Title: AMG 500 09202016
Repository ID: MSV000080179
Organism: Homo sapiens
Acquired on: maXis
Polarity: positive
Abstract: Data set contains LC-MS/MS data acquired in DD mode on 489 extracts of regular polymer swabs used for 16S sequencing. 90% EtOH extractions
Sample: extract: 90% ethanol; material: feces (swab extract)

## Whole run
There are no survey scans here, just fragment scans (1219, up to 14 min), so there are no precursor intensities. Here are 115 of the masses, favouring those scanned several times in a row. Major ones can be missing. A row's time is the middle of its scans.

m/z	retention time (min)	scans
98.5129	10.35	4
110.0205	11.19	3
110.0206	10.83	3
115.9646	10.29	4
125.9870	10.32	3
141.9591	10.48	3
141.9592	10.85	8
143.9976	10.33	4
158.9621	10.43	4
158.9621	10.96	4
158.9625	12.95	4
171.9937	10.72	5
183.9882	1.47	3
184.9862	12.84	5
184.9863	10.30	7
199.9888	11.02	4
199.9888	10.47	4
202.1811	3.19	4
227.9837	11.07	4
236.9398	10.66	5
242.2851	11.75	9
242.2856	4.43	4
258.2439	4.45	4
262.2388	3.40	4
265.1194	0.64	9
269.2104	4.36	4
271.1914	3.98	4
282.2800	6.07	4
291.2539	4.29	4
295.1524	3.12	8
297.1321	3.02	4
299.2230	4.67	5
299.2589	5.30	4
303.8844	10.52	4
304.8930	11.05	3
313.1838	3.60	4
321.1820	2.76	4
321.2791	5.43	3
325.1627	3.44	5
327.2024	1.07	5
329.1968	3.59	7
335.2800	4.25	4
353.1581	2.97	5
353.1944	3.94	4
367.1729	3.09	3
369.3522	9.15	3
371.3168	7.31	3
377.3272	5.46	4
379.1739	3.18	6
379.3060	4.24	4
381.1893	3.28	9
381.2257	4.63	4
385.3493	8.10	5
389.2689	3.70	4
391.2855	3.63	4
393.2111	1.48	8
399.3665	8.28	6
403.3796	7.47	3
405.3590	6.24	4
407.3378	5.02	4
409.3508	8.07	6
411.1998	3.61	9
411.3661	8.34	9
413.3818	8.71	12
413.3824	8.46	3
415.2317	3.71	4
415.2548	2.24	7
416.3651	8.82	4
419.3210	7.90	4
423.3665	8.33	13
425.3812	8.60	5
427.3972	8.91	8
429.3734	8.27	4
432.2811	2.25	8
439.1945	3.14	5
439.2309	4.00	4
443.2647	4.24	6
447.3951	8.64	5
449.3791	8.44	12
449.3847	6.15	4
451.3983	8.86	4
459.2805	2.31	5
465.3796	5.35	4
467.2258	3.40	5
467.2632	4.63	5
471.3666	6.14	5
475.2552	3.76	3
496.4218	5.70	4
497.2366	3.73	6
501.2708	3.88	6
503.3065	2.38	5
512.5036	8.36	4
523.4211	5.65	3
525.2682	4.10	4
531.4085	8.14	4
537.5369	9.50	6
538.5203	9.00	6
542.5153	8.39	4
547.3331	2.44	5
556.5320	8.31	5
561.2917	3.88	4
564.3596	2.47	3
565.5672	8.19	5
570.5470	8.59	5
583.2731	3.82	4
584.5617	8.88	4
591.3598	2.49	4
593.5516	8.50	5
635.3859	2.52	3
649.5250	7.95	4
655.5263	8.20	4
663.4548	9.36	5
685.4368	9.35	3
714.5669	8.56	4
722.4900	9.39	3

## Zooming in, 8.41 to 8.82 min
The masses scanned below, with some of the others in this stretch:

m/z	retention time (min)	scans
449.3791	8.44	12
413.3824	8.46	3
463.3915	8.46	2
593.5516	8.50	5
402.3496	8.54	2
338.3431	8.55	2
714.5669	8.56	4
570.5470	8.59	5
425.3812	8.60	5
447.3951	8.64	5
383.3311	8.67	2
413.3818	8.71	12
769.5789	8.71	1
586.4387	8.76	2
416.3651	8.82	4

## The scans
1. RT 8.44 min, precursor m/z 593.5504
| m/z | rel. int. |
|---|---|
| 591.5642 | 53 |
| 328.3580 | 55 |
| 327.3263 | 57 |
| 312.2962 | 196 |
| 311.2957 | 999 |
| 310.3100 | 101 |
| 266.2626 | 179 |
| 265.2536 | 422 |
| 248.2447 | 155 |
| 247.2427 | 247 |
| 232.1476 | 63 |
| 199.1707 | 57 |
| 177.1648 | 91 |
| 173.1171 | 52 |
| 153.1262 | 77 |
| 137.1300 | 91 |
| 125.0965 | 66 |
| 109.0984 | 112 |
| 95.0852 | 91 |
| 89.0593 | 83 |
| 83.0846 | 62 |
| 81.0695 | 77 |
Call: The ion is C38H73O4+.

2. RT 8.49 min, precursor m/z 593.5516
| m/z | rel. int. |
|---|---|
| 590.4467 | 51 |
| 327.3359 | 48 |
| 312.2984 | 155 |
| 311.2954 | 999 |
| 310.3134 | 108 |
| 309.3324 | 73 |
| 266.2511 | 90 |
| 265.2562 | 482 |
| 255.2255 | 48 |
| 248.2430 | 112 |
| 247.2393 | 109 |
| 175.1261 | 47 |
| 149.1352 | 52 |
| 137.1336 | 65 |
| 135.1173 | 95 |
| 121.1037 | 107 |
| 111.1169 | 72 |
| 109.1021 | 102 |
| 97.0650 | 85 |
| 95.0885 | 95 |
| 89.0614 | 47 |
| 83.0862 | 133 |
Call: The ion is C38H73O4+. A better scan would help confirm this.

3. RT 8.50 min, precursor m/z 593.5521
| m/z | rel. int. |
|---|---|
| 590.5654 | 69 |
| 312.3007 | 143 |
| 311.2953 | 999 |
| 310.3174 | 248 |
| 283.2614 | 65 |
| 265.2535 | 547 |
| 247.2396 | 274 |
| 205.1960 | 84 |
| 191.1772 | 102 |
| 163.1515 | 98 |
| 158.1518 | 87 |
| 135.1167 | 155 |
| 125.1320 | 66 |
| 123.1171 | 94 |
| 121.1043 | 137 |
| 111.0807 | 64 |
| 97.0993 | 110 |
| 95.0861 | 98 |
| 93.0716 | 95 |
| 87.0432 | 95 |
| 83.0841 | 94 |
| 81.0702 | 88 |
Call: The ion is C38H73O4+.

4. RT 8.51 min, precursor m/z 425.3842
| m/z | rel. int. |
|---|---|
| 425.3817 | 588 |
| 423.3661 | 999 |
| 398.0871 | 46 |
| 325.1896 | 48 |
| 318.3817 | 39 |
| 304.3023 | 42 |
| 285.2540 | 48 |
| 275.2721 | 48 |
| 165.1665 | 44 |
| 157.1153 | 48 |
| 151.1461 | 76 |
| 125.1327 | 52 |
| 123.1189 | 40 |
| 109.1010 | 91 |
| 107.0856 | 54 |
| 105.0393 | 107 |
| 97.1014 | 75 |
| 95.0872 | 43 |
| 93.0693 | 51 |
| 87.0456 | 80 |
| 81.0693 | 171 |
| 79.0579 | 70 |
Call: Low-mass fragments fit 125.1327 C9H17+, 109.1010 C8H13+, 107.0856 C8H11+, 97.1014 C7H13+, 81.0693 C6H9+. Candidate ion formulas, none certain: C24H49N4O2+, score 0.22.

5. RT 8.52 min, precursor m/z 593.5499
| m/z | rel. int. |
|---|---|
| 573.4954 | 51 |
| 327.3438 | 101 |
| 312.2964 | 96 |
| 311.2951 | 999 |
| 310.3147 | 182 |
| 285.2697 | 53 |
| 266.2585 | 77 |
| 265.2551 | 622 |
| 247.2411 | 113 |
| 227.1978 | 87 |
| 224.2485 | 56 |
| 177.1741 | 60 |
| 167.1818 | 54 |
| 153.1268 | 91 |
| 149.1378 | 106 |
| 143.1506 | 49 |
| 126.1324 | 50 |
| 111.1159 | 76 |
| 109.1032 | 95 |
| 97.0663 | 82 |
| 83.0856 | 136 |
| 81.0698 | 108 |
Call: Ion formula probably C38H73O4+. A better scan would help confirm this.

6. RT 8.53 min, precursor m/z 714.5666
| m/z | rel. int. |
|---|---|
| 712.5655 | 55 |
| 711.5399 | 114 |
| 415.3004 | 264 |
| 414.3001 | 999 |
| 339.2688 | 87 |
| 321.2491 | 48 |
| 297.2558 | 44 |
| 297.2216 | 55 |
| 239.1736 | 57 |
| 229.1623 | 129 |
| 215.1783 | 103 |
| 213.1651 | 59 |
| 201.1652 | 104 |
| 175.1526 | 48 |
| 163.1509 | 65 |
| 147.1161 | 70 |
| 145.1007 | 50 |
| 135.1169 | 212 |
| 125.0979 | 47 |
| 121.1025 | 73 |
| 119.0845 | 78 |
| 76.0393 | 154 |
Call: Ion formula probably C44H76NO6+.

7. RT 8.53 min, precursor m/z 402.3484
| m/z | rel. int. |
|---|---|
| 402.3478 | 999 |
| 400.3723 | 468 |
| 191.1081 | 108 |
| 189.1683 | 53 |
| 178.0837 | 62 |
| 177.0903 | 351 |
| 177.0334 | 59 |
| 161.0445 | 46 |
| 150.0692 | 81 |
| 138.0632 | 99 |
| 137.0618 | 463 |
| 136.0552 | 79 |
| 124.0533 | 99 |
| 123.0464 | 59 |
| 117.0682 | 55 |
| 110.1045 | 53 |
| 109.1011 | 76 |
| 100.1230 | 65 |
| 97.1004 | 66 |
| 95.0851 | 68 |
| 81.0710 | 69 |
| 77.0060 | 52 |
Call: Low-mass fragments fit 109.1011 C8H13+, 97.1004 C7H13+, 95.0851 C7H11+.

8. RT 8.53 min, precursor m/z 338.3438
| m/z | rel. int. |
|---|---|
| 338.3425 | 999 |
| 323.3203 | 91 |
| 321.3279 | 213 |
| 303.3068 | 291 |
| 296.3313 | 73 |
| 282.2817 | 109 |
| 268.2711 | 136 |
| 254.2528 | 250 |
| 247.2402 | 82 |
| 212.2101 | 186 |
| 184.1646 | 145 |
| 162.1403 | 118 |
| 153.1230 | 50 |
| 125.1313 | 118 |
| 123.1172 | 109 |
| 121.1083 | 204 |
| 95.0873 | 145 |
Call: Neutral losses: H2O + NH3 to 303.3068, C2H2O to 296.3313, C4H8 to 282.2817. Ion formula probably C22H44NO+. A better scan would help confirm this.

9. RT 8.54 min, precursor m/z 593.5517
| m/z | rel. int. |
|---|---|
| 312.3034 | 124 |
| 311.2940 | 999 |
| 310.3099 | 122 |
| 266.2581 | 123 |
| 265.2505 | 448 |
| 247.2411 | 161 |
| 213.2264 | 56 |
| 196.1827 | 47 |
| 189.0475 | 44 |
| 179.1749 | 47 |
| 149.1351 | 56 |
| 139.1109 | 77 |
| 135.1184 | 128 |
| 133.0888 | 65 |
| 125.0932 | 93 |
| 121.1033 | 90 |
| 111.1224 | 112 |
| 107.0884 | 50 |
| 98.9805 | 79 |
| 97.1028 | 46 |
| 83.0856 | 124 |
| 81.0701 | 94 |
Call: Fragment formulas: 311.2940 C20H39O2+, 265.2505 C18H33O+, 247.2411 C18H31+, 139.1109 C9H15O+, 83.0856 C6H11+, 81.0701 C6H9+. Ion formula probably C38H73O4+.

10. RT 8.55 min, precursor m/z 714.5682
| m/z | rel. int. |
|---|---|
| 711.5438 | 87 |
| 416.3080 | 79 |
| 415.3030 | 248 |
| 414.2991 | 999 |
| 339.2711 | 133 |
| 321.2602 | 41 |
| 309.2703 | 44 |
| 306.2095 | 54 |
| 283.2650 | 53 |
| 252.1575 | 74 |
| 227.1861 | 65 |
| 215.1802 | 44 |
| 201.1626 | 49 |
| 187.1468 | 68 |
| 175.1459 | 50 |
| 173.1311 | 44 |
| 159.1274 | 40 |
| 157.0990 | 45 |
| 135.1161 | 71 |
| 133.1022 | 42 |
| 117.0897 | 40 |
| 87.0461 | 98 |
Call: C44H76NO6+; most likely C44H75NO6 as [M+H]+. No structure assigned.

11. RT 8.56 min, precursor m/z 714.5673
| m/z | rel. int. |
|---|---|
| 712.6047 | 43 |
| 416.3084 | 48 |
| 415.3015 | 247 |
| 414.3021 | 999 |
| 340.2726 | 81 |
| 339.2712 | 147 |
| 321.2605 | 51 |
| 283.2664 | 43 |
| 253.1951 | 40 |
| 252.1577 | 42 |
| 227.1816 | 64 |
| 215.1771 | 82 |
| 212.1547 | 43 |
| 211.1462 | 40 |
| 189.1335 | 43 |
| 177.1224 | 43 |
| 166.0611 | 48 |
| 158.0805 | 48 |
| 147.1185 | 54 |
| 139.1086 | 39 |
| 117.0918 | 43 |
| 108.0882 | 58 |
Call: Ion formula probably C44H76NO6+. A better scan would help confirm this.

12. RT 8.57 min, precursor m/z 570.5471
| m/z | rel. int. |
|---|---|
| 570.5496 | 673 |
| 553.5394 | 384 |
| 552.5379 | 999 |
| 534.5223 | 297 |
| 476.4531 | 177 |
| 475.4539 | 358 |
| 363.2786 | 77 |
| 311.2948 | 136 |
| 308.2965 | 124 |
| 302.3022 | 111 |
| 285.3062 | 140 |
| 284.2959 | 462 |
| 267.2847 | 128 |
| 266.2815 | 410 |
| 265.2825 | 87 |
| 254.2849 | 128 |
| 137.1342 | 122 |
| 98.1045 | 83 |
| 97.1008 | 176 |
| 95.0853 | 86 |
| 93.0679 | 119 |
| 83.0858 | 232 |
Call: Neutral losses: H2O to 552.5379. Low-mass fragments fit 97.1008 C7H13+, 95.0853 C7H11+, 83.0858 C6H11+.

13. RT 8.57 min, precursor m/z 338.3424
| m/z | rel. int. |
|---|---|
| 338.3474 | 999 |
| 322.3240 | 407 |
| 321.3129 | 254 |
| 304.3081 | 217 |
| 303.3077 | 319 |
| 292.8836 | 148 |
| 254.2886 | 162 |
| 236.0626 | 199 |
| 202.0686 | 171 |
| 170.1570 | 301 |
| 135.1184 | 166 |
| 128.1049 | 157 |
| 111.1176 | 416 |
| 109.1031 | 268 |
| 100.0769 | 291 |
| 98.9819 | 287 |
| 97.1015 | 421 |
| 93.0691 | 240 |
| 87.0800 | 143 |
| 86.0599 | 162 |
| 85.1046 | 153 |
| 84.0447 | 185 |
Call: Low-mass fragments fit 111.1176 C8H15+, 97.1015 C7H13+, 93.0691 C7H9+, 86.0599 C4H8NO+, 84.0447 C4H6NO+. Possible markers: 84.0447 (glutamate or glutamine fragment). Candidate ion formulas, none certain: C22H44NO+, score 0.67. If right, neutral C22H43NO, [M+H]+.

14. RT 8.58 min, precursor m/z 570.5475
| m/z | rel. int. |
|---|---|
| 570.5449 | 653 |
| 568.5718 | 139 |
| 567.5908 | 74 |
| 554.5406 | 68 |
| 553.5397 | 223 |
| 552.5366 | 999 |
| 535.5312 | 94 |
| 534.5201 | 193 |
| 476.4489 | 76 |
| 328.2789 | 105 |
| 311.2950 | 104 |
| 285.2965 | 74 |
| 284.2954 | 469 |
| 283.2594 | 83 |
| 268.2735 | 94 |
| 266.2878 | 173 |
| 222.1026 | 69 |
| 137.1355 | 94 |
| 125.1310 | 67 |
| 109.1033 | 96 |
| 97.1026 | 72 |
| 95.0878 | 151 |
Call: Neutral losses: H2O to 552.5366. Fragments: 552.5366 C35H70NO3+, 534.5201 C35H68NO2+, 311.2950 C20H39O2+, 284.2954 C18H38NO+. Tentatively the lipid Cer 35:0;O3 (C35H71NO4, [M+H]+).

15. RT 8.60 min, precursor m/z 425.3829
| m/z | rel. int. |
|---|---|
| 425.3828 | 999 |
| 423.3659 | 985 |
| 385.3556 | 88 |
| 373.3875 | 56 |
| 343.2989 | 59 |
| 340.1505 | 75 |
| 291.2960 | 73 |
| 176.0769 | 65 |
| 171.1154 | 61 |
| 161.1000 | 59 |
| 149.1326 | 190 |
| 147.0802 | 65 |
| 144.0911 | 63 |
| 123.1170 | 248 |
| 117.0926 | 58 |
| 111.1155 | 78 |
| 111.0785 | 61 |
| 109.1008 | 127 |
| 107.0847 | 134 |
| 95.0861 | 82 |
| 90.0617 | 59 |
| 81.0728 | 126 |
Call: Low-mass fragments fit 149.1326 C11H17+, 123.1170 C9H15+, 109.1008 C8H13+, 107.0847 C8H11+, 95.0861 C7H11+.

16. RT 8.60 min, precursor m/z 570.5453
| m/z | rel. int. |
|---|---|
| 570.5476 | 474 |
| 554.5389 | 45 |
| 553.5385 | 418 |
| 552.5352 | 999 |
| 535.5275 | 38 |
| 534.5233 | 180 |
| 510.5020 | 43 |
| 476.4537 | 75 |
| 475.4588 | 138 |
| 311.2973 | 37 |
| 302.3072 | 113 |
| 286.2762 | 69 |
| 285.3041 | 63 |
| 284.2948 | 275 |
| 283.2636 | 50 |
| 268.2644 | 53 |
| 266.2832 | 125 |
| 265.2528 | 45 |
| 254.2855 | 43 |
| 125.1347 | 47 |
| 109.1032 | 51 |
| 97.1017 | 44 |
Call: Neutral losses: H2O to 552.5352, 2 H2O to 534.5233. Fragment formulas: 552.5352 C35H70NO3+, 534.5233 C35H68NO2+, 284.2948 C18H38NO+. Tentatively the lipid Cer 35:0;O3 (C35H71NO4, [M+H]+).

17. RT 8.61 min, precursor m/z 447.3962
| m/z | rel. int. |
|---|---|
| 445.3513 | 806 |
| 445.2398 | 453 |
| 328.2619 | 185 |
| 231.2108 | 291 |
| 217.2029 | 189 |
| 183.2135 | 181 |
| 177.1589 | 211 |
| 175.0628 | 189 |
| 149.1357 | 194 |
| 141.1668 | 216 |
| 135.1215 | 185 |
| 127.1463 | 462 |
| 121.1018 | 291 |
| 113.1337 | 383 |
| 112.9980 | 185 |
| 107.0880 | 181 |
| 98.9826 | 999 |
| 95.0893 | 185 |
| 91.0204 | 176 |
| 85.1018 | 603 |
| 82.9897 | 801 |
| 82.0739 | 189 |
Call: Low-mass fragments fit 121.1018 C9H13+, 85.1018 C6H13+.

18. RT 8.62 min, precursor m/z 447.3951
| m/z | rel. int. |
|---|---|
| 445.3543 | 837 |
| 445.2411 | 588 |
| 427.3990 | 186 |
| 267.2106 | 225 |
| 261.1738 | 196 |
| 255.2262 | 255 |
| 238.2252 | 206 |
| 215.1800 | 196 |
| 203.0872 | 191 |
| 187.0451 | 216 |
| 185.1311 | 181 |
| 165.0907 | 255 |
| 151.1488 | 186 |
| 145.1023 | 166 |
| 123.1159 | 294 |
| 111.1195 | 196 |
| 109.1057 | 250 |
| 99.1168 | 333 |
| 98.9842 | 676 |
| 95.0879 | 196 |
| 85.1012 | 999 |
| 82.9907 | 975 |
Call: Low-mass fragments fit 151.1488 C11H19+, 123.1159 C9H15+, 99.1168 C7H15+, 85.1012 C6H13+.

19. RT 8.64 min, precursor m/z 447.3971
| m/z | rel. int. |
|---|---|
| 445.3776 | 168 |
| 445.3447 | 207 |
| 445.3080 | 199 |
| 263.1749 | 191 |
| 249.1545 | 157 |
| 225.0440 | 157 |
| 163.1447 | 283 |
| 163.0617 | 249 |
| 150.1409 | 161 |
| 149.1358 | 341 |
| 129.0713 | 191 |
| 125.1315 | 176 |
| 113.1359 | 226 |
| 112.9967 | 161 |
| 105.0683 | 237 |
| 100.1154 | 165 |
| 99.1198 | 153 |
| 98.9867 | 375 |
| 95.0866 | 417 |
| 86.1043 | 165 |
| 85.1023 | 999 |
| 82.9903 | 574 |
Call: Low-mass fragments fit 125.1315 C9H17+.

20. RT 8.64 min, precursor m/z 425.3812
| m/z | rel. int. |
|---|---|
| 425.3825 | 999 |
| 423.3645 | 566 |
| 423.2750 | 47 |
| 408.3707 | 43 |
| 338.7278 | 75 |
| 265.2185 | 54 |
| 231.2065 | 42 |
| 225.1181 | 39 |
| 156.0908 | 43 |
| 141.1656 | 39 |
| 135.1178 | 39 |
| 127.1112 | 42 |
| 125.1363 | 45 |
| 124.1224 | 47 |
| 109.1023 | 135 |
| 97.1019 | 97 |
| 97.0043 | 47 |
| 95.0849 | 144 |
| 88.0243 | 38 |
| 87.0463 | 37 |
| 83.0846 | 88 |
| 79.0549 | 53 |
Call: Low-mass fragments fit 97.1019 C7H13+, 95.0849 C7H11+, 83.0846 C6H11+, 79.0549 C6H7+.

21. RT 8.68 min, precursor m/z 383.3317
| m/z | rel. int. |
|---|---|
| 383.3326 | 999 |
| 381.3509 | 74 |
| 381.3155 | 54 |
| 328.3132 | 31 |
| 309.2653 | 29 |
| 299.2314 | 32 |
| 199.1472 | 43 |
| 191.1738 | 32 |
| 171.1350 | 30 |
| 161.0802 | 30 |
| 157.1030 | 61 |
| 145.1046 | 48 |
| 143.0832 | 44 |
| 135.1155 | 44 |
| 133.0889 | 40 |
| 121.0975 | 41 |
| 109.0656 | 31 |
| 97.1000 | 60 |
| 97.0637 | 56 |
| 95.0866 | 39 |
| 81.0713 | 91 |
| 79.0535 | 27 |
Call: Ion formula probably C27H43O+. A better scan would help confirm this.

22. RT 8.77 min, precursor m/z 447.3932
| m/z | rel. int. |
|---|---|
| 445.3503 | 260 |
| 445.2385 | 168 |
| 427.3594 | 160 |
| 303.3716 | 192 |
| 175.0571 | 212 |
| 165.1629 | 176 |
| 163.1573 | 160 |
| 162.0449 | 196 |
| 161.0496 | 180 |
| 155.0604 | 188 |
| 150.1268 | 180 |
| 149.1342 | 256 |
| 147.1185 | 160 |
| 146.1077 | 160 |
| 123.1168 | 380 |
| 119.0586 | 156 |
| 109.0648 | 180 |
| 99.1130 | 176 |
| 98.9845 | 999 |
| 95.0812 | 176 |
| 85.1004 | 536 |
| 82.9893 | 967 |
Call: Low-mass fragments fit 165.1629 C12H21+, 150.1268 C10H16N+, 123.1168 C9H15+, 85.1004 C6H13+.

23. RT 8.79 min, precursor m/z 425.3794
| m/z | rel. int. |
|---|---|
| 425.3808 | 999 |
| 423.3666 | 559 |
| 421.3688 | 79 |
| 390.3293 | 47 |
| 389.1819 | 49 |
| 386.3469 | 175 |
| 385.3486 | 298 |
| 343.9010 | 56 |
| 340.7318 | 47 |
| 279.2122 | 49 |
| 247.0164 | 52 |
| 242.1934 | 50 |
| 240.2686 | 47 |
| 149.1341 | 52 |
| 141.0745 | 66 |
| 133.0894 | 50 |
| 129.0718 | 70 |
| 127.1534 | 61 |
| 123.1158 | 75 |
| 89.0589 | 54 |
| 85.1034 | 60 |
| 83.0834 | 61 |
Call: Low-mass fragments fit 89.0589 C4H9O2+.

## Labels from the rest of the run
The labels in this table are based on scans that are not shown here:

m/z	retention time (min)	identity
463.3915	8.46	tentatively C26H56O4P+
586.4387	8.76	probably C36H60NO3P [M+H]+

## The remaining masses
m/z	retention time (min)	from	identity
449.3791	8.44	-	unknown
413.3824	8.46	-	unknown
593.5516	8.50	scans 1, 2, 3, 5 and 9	C38H73O4+
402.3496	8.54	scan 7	unknown
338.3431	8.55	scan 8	tentatively C22H44NO+
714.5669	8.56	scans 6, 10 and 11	probably C44H75NO6 [M+H]+
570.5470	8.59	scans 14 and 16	tentatively Cer 35:0;O3, C35H71NO4 [M+H]+
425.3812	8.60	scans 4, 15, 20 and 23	unknown
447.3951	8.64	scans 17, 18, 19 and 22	unknown
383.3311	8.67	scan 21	tentatively C27H43O+
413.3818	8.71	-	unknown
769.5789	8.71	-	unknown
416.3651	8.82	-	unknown